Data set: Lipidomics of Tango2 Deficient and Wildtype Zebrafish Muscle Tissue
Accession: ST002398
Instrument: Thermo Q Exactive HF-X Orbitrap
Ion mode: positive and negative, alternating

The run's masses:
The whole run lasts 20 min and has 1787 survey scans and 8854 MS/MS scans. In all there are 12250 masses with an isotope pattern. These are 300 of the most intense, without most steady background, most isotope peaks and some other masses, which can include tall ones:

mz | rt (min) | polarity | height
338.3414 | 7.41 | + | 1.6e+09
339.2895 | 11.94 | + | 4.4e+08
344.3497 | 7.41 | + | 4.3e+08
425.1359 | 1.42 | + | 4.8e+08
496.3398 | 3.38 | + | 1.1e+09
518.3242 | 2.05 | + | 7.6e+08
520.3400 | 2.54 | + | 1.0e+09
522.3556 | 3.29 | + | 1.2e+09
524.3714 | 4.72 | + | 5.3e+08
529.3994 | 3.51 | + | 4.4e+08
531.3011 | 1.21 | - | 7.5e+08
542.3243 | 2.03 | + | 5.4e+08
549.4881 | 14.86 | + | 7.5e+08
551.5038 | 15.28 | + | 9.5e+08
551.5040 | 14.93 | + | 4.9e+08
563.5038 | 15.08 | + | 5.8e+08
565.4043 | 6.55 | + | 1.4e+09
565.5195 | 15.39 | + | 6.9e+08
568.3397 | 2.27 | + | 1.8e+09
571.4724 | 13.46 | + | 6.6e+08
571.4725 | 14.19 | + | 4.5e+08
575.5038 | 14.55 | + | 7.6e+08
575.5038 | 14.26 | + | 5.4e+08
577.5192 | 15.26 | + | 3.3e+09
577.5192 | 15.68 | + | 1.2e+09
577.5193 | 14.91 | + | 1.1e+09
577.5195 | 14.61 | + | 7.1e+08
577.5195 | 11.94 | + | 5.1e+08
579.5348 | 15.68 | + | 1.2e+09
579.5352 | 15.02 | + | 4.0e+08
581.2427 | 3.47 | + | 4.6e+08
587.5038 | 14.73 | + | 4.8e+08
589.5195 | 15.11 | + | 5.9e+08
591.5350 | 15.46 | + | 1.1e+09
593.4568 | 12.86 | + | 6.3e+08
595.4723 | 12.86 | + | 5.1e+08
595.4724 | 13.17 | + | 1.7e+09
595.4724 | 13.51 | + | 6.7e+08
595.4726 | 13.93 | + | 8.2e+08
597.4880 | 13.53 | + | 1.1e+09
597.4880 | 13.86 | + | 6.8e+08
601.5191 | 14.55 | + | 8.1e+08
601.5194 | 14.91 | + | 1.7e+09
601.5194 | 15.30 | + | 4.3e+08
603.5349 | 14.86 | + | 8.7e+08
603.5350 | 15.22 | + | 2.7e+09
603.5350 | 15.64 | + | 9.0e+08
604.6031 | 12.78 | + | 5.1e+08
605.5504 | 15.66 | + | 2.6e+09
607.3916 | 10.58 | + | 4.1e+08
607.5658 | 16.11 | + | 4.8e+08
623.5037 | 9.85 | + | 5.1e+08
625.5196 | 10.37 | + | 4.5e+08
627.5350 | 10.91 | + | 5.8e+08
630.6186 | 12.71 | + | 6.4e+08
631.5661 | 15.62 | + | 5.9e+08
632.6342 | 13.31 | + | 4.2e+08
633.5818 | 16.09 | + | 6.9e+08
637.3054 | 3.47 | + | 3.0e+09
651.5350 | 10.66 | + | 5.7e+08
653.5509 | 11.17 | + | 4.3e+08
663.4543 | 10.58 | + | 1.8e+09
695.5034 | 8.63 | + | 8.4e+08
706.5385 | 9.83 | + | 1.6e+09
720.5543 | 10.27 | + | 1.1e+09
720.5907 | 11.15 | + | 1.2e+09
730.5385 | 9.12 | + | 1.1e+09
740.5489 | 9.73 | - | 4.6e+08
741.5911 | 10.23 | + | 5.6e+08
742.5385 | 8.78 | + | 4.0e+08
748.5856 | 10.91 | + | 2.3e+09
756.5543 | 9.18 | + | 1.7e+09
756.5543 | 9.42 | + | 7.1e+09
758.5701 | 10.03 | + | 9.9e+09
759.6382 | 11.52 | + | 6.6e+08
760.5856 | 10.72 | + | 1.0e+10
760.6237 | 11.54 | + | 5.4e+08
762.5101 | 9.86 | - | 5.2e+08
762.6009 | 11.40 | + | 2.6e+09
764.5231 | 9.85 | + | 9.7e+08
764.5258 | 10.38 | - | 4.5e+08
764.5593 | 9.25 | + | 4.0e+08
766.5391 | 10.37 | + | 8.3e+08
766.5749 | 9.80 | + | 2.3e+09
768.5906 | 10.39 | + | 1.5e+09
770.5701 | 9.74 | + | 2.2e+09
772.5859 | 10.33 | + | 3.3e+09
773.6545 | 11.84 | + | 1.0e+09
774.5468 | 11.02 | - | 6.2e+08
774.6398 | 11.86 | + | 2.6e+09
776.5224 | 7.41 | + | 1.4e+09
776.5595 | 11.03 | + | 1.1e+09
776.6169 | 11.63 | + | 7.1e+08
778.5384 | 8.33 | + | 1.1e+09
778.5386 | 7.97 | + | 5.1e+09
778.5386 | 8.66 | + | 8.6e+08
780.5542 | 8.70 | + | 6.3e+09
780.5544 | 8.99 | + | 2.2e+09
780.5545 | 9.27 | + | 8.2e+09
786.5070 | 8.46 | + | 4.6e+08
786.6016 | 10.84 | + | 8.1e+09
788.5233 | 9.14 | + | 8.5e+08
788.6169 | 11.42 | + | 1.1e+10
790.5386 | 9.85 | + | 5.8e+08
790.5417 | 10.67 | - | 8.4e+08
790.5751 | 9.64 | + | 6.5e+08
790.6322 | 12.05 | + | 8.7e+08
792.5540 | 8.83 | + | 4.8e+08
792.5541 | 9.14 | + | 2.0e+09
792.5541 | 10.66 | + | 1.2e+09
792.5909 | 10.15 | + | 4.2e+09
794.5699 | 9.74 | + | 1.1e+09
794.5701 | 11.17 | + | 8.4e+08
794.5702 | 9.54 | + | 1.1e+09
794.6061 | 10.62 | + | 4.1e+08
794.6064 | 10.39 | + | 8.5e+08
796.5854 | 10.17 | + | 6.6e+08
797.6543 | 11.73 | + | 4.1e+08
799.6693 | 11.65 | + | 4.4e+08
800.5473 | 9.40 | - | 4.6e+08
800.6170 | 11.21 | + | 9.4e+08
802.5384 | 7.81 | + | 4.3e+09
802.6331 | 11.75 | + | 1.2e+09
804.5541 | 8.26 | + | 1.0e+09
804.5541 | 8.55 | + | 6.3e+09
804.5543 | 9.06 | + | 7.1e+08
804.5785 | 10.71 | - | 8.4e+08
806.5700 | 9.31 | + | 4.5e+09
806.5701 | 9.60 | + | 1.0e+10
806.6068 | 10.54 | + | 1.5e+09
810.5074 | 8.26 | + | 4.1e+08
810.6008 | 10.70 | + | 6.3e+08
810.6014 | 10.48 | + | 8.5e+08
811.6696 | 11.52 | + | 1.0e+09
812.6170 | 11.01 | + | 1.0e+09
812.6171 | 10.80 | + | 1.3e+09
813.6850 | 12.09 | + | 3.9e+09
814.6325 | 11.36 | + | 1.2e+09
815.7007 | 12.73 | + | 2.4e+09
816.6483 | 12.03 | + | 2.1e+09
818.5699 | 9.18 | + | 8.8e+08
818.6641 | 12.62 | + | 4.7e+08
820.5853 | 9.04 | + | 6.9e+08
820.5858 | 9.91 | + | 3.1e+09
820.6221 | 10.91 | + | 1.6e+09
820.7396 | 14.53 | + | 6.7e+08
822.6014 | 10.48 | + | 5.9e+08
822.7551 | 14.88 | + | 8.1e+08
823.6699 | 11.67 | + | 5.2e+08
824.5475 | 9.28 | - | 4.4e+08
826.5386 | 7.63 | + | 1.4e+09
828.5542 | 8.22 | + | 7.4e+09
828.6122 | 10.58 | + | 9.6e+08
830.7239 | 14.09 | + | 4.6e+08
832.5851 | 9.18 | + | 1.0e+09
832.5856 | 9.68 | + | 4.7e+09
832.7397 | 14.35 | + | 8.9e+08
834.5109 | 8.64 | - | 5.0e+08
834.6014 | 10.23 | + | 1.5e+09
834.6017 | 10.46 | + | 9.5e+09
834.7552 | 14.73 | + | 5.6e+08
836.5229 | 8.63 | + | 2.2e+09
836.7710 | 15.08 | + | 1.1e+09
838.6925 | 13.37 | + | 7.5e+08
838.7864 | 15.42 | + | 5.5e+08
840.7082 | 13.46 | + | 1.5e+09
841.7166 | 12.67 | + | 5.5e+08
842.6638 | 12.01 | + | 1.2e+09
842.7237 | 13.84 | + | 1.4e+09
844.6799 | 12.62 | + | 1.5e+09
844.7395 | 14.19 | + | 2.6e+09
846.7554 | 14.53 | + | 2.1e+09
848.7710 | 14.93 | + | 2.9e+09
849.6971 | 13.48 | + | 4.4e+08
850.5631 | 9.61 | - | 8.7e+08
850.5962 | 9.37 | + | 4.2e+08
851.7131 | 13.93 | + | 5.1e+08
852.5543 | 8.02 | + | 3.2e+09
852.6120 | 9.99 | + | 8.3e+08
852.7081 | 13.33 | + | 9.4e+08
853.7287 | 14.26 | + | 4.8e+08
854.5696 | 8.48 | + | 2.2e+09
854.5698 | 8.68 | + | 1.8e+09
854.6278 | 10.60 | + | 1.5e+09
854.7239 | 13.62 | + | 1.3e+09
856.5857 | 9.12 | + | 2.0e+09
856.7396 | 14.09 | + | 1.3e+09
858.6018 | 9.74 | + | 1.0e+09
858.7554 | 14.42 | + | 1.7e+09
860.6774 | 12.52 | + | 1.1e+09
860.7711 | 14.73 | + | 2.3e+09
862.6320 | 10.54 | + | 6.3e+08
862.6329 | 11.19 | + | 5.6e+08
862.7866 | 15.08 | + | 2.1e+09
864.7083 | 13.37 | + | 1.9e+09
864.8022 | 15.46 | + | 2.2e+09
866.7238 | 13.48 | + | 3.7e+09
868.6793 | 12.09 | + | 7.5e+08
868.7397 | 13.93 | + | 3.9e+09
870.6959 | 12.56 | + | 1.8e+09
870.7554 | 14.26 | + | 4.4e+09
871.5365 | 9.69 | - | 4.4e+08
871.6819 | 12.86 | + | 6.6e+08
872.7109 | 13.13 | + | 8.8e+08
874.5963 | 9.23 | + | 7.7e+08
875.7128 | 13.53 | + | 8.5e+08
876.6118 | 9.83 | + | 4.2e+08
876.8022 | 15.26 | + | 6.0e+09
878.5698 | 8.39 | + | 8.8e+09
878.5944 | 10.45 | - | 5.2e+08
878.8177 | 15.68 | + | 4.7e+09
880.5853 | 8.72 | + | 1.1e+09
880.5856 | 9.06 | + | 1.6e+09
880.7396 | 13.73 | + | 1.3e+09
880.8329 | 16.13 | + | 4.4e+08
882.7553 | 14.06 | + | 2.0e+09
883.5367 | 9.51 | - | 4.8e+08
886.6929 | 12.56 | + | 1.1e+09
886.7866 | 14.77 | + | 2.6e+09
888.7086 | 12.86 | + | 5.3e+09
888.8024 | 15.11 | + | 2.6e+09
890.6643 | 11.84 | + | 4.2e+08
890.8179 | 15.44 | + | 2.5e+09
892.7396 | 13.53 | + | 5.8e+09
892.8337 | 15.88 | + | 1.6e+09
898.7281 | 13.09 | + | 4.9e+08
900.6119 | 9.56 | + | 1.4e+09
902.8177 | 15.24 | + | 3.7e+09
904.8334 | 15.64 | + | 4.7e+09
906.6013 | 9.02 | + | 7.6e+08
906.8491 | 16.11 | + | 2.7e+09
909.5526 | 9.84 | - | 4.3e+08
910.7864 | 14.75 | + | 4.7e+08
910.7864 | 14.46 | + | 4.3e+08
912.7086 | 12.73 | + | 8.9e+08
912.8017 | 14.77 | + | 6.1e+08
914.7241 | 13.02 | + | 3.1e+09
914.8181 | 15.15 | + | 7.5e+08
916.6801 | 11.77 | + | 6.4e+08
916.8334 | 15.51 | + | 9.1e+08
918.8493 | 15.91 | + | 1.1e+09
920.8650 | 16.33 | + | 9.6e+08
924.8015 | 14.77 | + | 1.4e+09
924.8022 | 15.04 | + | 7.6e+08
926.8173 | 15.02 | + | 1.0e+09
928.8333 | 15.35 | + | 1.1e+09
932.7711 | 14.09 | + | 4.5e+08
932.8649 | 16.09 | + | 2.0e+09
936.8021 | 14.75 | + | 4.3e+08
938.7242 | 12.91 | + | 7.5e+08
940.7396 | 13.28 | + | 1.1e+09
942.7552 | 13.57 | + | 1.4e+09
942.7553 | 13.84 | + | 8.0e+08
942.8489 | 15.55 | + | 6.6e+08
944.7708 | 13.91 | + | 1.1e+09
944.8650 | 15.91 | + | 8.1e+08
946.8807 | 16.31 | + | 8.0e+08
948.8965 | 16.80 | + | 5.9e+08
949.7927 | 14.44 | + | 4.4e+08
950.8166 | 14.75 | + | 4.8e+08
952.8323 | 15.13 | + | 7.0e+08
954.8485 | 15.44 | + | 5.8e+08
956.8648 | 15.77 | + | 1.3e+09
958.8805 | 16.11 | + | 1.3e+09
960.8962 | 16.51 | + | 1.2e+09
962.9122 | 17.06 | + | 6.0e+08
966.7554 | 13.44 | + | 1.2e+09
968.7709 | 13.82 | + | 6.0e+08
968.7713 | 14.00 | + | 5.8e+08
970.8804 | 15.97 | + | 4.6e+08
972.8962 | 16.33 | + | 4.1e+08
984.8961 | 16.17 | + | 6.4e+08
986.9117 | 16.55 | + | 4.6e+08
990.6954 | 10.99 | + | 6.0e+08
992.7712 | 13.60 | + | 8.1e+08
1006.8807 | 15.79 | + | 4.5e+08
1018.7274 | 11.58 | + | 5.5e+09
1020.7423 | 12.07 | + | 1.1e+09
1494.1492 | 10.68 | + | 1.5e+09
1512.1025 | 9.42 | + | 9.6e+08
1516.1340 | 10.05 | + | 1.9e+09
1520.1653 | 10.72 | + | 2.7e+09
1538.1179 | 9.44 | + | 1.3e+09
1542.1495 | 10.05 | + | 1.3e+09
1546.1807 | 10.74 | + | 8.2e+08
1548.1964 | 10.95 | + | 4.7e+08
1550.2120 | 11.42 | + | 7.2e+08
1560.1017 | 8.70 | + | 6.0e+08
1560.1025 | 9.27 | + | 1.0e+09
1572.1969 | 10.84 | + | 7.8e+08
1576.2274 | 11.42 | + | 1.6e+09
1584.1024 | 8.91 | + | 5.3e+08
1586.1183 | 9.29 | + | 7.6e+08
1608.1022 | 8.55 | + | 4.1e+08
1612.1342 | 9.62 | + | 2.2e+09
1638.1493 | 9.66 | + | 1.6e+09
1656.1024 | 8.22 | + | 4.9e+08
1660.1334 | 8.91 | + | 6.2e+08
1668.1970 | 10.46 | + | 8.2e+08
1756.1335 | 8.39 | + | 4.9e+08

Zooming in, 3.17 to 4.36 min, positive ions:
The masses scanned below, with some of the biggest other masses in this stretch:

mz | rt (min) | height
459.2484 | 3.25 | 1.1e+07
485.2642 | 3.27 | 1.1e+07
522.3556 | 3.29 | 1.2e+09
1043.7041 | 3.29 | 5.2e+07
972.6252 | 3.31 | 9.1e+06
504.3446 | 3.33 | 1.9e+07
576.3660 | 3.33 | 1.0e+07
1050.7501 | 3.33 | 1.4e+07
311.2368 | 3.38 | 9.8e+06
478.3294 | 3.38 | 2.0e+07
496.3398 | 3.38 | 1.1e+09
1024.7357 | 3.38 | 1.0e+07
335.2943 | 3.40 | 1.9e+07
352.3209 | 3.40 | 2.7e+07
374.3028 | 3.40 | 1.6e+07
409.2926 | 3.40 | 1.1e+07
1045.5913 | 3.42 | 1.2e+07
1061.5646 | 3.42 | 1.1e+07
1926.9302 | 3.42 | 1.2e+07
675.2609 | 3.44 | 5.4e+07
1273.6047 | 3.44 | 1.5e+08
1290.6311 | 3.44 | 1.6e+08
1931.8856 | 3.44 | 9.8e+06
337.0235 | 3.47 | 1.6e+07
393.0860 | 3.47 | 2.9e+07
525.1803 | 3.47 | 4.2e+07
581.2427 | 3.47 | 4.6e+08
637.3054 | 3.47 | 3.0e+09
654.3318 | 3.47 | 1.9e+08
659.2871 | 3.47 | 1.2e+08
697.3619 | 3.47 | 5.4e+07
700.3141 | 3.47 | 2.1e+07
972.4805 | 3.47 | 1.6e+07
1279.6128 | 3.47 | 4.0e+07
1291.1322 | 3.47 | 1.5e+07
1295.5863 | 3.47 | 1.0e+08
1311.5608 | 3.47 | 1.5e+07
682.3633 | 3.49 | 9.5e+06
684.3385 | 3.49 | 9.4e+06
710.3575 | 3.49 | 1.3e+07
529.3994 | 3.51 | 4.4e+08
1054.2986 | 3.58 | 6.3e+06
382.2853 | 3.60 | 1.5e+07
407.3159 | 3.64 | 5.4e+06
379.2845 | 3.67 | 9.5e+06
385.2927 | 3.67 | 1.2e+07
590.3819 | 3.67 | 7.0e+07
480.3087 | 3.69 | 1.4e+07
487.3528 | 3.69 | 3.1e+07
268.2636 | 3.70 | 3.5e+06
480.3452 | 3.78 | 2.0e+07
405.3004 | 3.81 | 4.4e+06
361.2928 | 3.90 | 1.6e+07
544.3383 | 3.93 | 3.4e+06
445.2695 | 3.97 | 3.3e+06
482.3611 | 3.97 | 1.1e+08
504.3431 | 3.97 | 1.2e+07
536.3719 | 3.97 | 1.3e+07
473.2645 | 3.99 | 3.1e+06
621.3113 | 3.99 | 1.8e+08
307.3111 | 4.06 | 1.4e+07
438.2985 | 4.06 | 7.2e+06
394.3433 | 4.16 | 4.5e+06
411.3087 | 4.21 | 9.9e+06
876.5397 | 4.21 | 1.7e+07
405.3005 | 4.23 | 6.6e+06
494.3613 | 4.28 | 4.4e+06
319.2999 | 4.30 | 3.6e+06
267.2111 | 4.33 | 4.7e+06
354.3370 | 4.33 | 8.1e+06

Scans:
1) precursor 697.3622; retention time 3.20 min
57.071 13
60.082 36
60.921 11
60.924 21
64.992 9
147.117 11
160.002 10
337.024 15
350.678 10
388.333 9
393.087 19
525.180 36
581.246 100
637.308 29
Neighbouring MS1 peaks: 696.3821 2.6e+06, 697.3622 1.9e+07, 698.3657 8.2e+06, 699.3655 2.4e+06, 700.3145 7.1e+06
Fragments with one fitting formula: 147.117 C11H15+, 60.082 C3H10N+.

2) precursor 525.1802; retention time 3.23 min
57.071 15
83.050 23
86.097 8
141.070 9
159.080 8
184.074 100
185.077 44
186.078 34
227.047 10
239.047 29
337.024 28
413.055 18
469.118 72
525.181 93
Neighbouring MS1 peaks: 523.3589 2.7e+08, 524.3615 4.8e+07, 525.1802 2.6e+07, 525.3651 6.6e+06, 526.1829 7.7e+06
Neutral losses: C4H8 to 469.118. Fragments with one fitting formula: 141.070 C11H9+, 86.097 C5H12N+, 83.050 C5H7O+, 57.071 C4H9+.

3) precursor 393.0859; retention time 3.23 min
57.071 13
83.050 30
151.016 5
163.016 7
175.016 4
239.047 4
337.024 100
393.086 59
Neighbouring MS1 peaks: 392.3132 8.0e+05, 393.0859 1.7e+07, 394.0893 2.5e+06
Neutral losses: C4H8 to 337.024. Fragments with one fitting formula: 83.050 C5H7O+, 57.071 C4H9+.

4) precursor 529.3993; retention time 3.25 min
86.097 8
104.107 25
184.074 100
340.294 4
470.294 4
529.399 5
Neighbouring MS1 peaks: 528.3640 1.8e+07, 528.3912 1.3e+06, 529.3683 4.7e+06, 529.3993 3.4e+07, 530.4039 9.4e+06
Formula candidates: C32H53N2O4+ 0.70. If C32H53N2O4+: assigned ions: 104.107 C5H14NO+, 86.097 C5H12N+.

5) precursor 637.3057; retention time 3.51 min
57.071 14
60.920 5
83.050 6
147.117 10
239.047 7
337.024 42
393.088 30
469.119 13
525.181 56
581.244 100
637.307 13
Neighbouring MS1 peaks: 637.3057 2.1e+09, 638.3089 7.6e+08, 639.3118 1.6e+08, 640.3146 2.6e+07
[M+H]+ of C33H50O8P2; a weak lead is CC(C)(C)c1ccc(OP2(=O)OCC3(CO2)COP(=O)(Oc2ccc(C(C)(C)C)cc2C(C)(C)C)OC3)c(C(C)(C)C)c1 or something close to it. Estimated probability 0.50. Class: Organic phosphoric acids and derivatives.
Ranked candidates for C33H50O8P2 [M+H]+:
  CC(C)(C)c1ccc(OP2(=O)OCC3(CO2)COP(=O)(Oc2ccc(C(C)(C)C)cc2C(C)(C)C)OC3)c(C(C)(C)C)c1, p=46%
  something else, p=54%
Assigned peaks:
  57.071 C4H9+
  83.050 C5H7O+
  147.117 C11H15+
  239.047 C11H12O4P+
  337.024 C11H15O8P2+
  393.088 C15H23O8P2+
  469.119 C21H27O8P2+ loss of C12H24
  525.181 C25H35O8P2+ loss of C8H16
  581.244 C29H43O8P2+ loss of C4H8
  637.307 C33H51O8P2+ (precursor)

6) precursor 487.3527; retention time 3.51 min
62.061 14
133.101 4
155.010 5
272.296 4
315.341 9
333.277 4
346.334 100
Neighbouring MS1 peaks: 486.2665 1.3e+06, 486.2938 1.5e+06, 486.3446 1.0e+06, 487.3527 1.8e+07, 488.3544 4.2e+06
Formula candidates: C29H47N2O4+ 0.51. If C29H47N2O4+: peaks explained: 272.296 C17H38NO+, 155.010 C5H3N2O4+, 62.061 C2H8NO+.

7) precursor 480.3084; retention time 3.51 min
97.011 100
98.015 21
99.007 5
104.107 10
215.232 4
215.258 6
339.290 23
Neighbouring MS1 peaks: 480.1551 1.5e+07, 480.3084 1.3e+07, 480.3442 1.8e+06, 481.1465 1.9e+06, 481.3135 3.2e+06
Ion formula probably C23H47NO7P+. This scan alone may not settle the call. Some main peaks are unassigned, so the spectrum may be mixed. The spectrum may be mixed.

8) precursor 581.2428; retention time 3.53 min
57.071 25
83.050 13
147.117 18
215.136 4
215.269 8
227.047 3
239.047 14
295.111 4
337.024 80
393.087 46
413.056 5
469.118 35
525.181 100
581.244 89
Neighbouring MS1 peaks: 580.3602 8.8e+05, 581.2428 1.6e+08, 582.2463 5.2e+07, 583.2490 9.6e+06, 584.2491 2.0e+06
Comes out with scan 5, whose fragments include this mass, so it may be a piece broken off in the ion source. From this scan alone: Neutral losses: C4H8 to 525.181. Fragments with one fitting formula: 147.117 C11H15+, 83.050 C5H7O+, 57.071 C4H9+.

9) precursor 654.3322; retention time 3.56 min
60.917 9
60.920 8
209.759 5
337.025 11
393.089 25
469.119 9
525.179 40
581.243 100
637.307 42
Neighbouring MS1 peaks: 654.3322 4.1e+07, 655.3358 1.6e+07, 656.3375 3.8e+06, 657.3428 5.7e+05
Comes out with scan 5, and together they fit one molecule, C33H50O8P2, as [M+H]+ there and [M+NH4]+ here. [M+NH4]+ of C33H50O8P2; best candidate, uncertain: CC(C)(C)c1ccc(OP2(=O)OCC3(CO2)COP(=O)(Oc2ccc(C(C)(C)C)cc2C(C)(C)C)OC3)c(C(C)(C)C)c1. Estimated probability 0.65. Class: Organic phosphoric acids and derivatives.
Ranked candidates for C33H50O8P2 [M+NH4]+:
  CC(C)(C)c1ccc(OP2(=O)OCC3(CO2)COP(=O)(Oc2ccc(C(C)(C)C)cc2C(C)(C)C)OC3)c(C(C)(C)C)c1, p=65%
  something else, p=35%
Assigned peaks:
  337.025 C11H15O8P2+
  393.089 C15H23O8P2+
  469.119 C21H27O8P2+ loss of C12H27N
  581.243 C29H43O8P2+ loss of C4H11N
  637.307 C33H51O8P2+ loss of NH3

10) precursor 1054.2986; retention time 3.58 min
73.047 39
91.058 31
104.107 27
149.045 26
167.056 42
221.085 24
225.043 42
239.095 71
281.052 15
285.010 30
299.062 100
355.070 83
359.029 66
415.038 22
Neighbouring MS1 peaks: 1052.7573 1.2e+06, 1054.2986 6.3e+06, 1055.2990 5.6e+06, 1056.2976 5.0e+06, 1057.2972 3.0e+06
Fragments with one fitting formula: 149.045 C5H9O5+, 104.107 C5H14NO+. Often a marker: 104.107 (choline); isomers are possible.

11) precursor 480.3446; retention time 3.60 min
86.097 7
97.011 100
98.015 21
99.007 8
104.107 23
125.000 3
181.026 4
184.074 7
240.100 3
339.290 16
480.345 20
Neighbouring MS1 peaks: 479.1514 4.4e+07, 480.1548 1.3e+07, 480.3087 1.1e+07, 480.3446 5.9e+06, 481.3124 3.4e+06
Likely formula C24H50NO6P ([M+H]+, ion C24H51NO6P+). Some main peaks are unassigned, so the spectrum may be mixed. The spectrum may be mixed.

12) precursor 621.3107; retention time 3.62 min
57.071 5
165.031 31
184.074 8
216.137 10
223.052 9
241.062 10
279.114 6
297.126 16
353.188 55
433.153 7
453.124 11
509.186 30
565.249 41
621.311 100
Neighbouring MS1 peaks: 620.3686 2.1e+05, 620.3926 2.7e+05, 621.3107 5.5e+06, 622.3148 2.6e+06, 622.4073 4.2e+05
Likely formula C33H50O7P2 ([M+H]+, ion C33H51O7P2+). Estimated probability 0.86.
Ranked candidates for C33H50O7P2 [M+H]+:
  CC(C)(C)c1ccc(OP2(=O)OCC3(CO2)COP(=O)(c2ccc(C(C)(C)C)cc2C(C)(C)C)OC3)c(C(C)(C)C)c1 (in silico), p=8%
  CC(C)(C)c1ccc(OP2OCC3(CO2)COP(=O)(Oc2ccc(C(C)(C)C)cc2C(C)(C)C)OC3)c(C(C)(C)C)c1, p=8%
  something else, p=84%
Assigned peaks:
  57.071 C4H9+
  165.031 C5H10O4P+
  223.052 C11H12O3P+
  279.114 C8H25O6P2+
  297.126 C15H22O4P+
  353.188 C19H30O4P+
  453.124 C21H27O7P2+ loss of C12H24
  509.186 C25H35O7P2+ loss of C8H16
  565.249 C29H43O7P2+ loss of C4H8
  621.311 C33H51O7P2+ (precursor)

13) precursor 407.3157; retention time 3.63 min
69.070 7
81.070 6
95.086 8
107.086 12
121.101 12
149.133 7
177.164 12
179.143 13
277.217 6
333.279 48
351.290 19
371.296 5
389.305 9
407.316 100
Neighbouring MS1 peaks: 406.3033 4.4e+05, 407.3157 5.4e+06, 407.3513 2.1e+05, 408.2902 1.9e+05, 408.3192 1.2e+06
The ion is C25H43O4+. Estimated probability 0.98.
Assigned peaks:
  69.070 C5H9+
  81.070 C6H9+
  95.086 C7H11+
  107.086 C8H11+
  121.101 C9H13+
  149.133 C11H17+
  177.164 C13H21+
  179.143 C12H19O+
  277.217 C18H29O2+ loss of C7H14O2
  371.296 C25H39O2+ loss of 2 H2O
  407.316 C25H43O4+ (precursor)

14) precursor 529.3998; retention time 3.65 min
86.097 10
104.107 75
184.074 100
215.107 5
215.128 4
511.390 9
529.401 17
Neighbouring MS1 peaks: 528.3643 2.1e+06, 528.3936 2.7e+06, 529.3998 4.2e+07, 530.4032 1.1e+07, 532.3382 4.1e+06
Fragments with one fitting formula: 104.107 C5H14NO+, 86.097 C5H12N+. Often a marker: 104.107 (choline); isomers are possible.

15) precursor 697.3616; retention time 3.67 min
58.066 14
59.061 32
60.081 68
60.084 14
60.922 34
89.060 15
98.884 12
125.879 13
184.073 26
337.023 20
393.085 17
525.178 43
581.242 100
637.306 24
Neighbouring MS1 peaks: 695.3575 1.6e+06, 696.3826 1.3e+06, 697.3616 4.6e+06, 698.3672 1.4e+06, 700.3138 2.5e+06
Fragments with one fitting formula: 89.060 C4H9O2+, 60.081 C3H10N+, 59.061 C2H7N2+, 58.066 C3H8N+.

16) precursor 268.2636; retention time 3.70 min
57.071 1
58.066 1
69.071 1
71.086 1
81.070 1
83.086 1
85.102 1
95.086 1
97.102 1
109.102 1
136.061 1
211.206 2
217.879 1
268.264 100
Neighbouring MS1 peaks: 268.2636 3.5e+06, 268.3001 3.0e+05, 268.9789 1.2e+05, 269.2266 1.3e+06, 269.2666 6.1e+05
The ion is C17H34NO+. Estimated probability 1.00.
Assigned peaks:
  57.071 C4H9+
  58.066 C3H8N+
  69.071 C5H9+ loss of C12H25NO
  71.086 C5H11+ loss of C12H23NO
  81.070 C6H9+ loss of C11H25NO
  83.086 C6H11+ loss of C11H23NO
  85.102 C6H13+ loss of C11H21NO
  95.086 C7H11+ loss of C10H23NO
  97.102 C7H13+ loss of C10H21NO
  109.102 C8H13+ loss of C9H21NO
  268.264 C17H34NO+ (precursor)

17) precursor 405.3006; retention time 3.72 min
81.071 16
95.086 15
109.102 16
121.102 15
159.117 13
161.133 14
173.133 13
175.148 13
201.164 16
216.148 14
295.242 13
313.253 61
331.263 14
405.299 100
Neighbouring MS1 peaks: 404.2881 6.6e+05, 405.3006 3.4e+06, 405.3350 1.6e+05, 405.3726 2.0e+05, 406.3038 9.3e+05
Fragments with one fitting formula: 173.133 C13H17+, 159.117 C12H15+, 121.102 C9H13+, 109.102 C8H13+, 95.086 C7H11+, 81.071 C6H9+.

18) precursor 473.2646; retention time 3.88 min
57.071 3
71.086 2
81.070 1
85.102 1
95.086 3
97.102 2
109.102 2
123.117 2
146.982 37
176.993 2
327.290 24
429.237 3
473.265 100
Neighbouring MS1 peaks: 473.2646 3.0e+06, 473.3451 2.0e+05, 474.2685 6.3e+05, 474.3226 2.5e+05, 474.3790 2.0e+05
Ion formula probably C22H43NaO7P+. This ion alone may not settle the call. Estimated probability 0.86.
Assigned peaks:
  57.071 C4H9+
  71.086 C5H11+
  95.086 C7H11+
  97.102 C7H13+
  109.102 C8H13+
  123.117 C9H15+
  146.982 C2H5NaO4P+
  176.993 C3H7NaO5P+
  327.290 C20H39O3+ loss of C2H4NaO4P
  473.265 C22H43NaO7P+ (precursor)

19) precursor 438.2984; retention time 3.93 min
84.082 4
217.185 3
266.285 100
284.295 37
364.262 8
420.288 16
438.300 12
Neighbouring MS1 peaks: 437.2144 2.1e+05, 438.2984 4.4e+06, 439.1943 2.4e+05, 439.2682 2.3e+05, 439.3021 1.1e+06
Lipid LPE O-16:1 (C21H44NO6P, [M+H]+), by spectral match. Double-bond position and branching are not determined.
Assigned peaks:
  84.082 C5H10N+
  266.285 C18H36N+ loss of C3H9O6P
  284.295 C18H38NO+ loss of C3H7O5P
  364.262 C18H39NO4P+ loss of C3H6O2
  420.288 C21H43NO5P+ loss of H2O
  438.300 C21H45NO6P+ (precursor)

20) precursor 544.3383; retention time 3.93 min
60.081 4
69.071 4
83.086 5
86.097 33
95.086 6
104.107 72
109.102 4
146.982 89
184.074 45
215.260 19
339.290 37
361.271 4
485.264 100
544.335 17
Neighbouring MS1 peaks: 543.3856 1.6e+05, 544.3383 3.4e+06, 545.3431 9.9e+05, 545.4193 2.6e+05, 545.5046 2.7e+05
The ion is C26H52NNaO7P+. Estimated probability 1.00. Class: Glycerophospholipids.
Assigned peaks:
  69.071 C5H9+
  83.086 C6H11+
  86.097 C5H12N+
  95.086 C7H11+
  104.107 C5H14NO+
  146.982 C2H5NaO4P+
  339.290 C21H39O3+
  544.335 C26H52NNaO7P+ (precursor)

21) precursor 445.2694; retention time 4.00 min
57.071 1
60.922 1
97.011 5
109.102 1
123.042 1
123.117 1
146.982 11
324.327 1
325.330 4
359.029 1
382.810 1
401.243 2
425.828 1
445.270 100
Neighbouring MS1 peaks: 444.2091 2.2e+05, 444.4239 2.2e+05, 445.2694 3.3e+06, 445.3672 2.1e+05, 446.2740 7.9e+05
Fragments with one fitting formula: 123.117 C9H15+, 109.102 C8H13+, 57.071 C4H9+.

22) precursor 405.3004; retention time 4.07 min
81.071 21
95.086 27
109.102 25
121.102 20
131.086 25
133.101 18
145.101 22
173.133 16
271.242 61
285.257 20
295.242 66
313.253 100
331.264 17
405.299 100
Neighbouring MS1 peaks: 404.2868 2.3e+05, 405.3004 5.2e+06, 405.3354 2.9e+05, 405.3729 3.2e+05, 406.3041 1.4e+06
Fragments with one fitting formula: 145.101 C11H13+, 133.101 C10H13+, 131.086 C10H11+, 121.102 C9H13+, 109.102 C8H13+, 95.086 C7H11+, 81.071 C6H9+.

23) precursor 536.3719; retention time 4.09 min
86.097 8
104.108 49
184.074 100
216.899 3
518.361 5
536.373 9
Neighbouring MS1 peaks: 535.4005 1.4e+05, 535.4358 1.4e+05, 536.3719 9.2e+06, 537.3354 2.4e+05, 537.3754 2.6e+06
lysophosphatidylcholine; LPC 19:1; C27H54NO7P; [M+H]+.
Assigned peaks:
  86.097 C5H12N+
  104.108 C5H14NO+
  184.074 C5H15NO4P+
  518.361 C27H53NO6P+ loss of H2O
  536.373 C27H55NO7P+ (precursor)

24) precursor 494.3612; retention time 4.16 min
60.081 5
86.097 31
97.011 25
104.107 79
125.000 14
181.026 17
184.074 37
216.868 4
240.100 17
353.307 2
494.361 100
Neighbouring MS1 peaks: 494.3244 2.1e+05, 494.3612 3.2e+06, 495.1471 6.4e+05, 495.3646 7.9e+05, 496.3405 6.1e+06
Likely formula C25H52NO6P ([M+H]+, ion C25H53NO6P+). Estimated probability 0.95.
Assigned peaks:
  60.081 C3H10N+
  86.097 C5H12N+
  104.107 C5H14NO+
  125.000 C2H6O4P+
  181.026 C5H10O5P+
  184.074 C5H15NO4P+
  240.100 C8H19NO5P+
  494.361 C25H53NO6P+ (precursor)

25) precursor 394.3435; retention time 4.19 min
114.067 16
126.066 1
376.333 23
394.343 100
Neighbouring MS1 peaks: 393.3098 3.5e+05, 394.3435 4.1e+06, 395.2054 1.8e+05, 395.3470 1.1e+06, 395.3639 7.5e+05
Ion formula probably C23H44N3O2+. Estimated probability 0.73.
Assigned peaks:
  114.067 C4H8N3O+
  376.333 C23H42N3O+ loss of H2O
  394.343 C23H44N3O2+ (precursor)

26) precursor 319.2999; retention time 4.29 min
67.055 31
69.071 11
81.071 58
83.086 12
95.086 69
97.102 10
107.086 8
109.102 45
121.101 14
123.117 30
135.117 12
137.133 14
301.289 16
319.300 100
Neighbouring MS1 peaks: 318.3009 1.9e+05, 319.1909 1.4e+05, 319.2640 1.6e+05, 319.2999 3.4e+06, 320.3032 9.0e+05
The ion is C22H39O+. Estimated probability 1.00. Class: Fatty Acyls.
Assigned peaks:
  67.055 C5H7+
  69.071 C5H9+
  81.071 C6H9+
  83.086 C6H11+
  95.086 C7H11+
  97.102 C7H13+
  107.086 C8H11+
  109.102 C8H13+
  121.101 C9H13+ loss of C13H26O
  123.117 C9H15+ loss of C13H24O
  135.117 C10H15+ loss of C12H24O
  137.133 C10H17+ loss of C12H22O
  301.289 C22H37+ loss of H2O
  319.300 C22H39O+ (precursor)

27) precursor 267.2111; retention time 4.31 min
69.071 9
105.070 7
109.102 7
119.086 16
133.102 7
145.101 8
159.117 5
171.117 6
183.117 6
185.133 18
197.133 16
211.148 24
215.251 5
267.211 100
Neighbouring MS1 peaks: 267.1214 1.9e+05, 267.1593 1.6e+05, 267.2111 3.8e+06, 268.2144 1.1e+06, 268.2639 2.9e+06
The ion is C20H27+. Estimated probability 1.00.
Assigned peaks:
  69.071 C5H9+ loss of C15H18
  105.070 C8H9+ loss of C12H18
  109.102 C8H13+ loss of C12H14
  119.086 C9H11+ loss of C11H16
  133.102 C10H13+ loss of C10H14
  145.101 C11H13+ loss of C9H14
  159.117 C12H15+ loss of C8H12
  171.117 C13H15+ loss of C7H12
  183.117 C14H15+ loss of C6H12
  185.133 C14H17+ loss of C6H10
  197.133 C15H17+ loss of C5H10
  211.148 C16H19+ loss of C4H8
  267.211 C20H27+ (precursor)

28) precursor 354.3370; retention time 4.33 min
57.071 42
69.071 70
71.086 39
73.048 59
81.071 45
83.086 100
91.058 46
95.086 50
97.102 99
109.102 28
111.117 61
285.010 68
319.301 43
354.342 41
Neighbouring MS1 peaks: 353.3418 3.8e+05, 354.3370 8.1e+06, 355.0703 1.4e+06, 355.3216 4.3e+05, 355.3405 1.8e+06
The ion is C22H44NO2+. Estimated probability 1.00.
Assigned peaks:
  57.071 C4H9+
  69.071 C5H9+
  71.086 C5H11+
  81.071 C6H9+
  83.086 C6H11+
  95.086 C7H11+
  97.102 C7H13+
  109.102 C8H13+
  111.117 C8H15+
  319.301 C22H39O+ loss of H2O + NH3
  354.342 C22H44NO2+ (precursor)

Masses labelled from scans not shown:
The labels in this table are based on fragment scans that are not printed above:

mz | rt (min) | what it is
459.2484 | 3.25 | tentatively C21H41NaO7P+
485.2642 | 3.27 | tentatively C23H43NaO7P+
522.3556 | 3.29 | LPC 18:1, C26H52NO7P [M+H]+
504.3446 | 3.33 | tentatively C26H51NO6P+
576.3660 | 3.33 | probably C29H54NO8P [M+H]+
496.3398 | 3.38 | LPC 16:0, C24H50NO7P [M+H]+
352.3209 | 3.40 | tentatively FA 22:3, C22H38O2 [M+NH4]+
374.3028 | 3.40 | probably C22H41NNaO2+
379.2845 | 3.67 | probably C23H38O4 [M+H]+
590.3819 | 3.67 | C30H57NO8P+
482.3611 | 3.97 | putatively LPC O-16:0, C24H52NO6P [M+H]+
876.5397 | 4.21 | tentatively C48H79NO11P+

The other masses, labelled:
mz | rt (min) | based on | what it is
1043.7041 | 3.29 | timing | probably [2M+H]+ of the molecule that gives 522.3556 (LPC 18:1)
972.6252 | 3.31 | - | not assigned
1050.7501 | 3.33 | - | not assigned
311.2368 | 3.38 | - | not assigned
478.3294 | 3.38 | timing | probably [M+H-H2O]+ of the molecule that gives 496.3398 (LPC 16:0)
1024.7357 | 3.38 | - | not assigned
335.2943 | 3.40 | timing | probably [M+H]+ of the molecule that gives 352.3209 (tentatively FA 22:3)
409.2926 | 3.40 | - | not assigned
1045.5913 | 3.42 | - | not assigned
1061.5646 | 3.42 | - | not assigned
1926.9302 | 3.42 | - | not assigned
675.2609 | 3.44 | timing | probably [M+K]+ of the molecule that gives 637.3054 (C33H50O8P2), usually a lab contaminant
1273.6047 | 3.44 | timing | probably [2M+H]+ of the molecule that gives 637.3054 (C33H50O8P2), usually a lab contaminant
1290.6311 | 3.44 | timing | probably [2M+NH4]+ of the molecule that gives 637.3054 (C33H50O8P2), usually a lab contaminant
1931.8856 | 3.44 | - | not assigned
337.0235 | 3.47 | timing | probably an in-source fragment of the molecule that gives 637.3054 (C33H50O8P2), usually a lab contaminant
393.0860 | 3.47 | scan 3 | not assigned
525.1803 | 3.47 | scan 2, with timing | probably an in-source fragment of the molecule that gives 637.3054 (C33H50O8P2), usually a lab contaminant
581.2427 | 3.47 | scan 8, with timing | probably an in-source fragment of the molecule that gives 637.3054 (C33H50O8P2), usually a lab contaminant
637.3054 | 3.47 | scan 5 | tentatively CC(C)(C)c1ccc(OP2(=O)OCC3(CO2)COP(=O)(Oc2ccc(C(C)(C)C)cc2C(C)(C)C)OC3)c(C(C)(C)C)c1 or an isomer, C33H50O8P2 [M+H]+, usually a lab contaminant
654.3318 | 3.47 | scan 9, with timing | probably [M+NH4]+ of the molecule that gives 637.3054 (C33H50O8P2), usually a lab contaminant
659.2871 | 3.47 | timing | probably [M+Na]+ of the molecule that gives 637.3054 (C33H50O8P2), usually a lab contaminant
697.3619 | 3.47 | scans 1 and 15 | not assigned
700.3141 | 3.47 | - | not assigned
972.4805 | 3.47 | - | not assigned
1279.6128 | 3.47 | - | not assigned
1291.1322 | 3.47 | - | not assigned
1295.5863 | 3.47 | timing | probably [2M+Na]+ of the molecule that gives 637.3054 (C33H50O8P2), usually a lab contaminant
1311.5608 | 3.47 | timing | probably [2M+K]+ of the molecule that gives 637.3054 (C33H50O8P2), usually a lab contaminant
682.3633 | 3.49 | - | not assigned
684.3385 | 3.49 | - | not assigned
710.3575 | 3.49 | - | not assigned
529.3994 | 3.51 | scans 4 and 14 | not assigned
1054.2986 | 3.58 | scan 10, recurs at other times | not assigned (perhaps background, or a peak's tail)
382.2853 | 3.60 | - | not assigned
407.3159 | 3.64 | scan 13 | C25H43O4+
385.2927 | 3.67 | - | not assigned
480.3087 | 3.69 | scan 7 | tentatively C23H47NO7P+ (the spectrum may be mixed)
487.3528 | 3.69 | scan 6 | not assigned
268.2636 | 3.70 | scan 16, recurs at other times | C17H34NO+ (perhaps background, or a peak's tail)
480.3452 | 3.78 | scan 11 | probably C24H50NO6P [M+H]+ (the spectrum may be mixed)
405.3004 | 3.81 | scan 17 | not assigned
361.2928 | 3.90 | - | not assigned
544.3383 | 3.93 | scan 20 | C26H52NNaO7P+
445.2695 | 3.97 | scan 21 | not assigned
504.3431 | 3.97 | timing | probably [M+Na]+ of the molecule that gives 482.3611 (putatively LPC O-16:0)
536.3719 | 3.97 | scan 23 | LPC 19:1, C27H54NO7P [M+H]+
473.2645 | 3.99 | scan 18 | tentatively C22H43NaO7P+
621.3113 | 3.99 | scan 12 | probably C33H50O7P2 [M+H]+
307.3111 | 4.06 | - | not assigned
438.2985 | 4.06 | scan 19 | putatively LPE O-16:1, C21H44NO6P [M+H]+
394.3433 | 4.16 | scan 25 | tentatively C23H44N3O2+
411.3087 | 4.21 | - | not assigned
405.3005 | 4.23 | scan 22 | not assigned
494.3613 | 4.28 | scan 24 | probably C25H52NO6P [M+H]+
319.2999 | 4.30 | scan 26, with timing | C22H39O+, probably an in-source fragment of the molecule that gives 354.3370 (C22H44NO2+)
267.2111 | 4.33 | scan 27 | C20H27+
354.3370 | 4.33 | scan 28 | C22H44NO2+

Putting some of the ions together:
- At 3.29 min, 2 masses probably come from one molecule, LPC 18:1 (C26H52NO7P): 522.3556 [M+H]+ and 1043.7041 [2M+H]+.
- At 3.38 min, 2 masses probably come from one molecule, LPC 16:0 (C24H50NO7P): 496.3398 [M+H]+ and 478.3294 [M+H-H2O]+.
- At 3.40 min, 2 masses probably come from one molecule, tentatively FA 22:3 (C22H38O2): 352.3209 [M+NH4]+ and 335.2943 [M+H]+.
- At 3.47 min, 11 masses probably come from one molecule, tentatively CC(C)(C)c1ccc(OP2(=O)OCC3(CO2)COP(=O)(Oc2ccc(C(C)(C)C)cc2C(C)(C)C)OC3)c(C(C)(C)C)c1 or an isomer (C33H50O8P2), usually a lab contaminant: 637.3054 [M+H]+, 659.2871 [M+Na]+, 654.3318 [M+NH4]+, 675.2609 [M+K]+, 1273.6047 [2M+H]+, 1295.5863 [2M+Na]+, 1290.6311 [2M+NH4]+, 1311.5608 [2M+K]+, 337.0235 fragment, 525.1803 fragment and 581.2427 fragment.
- At 3.97 min, 2 masses probably come from one molecule, putatively LPC O-16:0 (C24H52NO6P): 482.3611 [M+H]+ and 504.3431 [M+Na]+.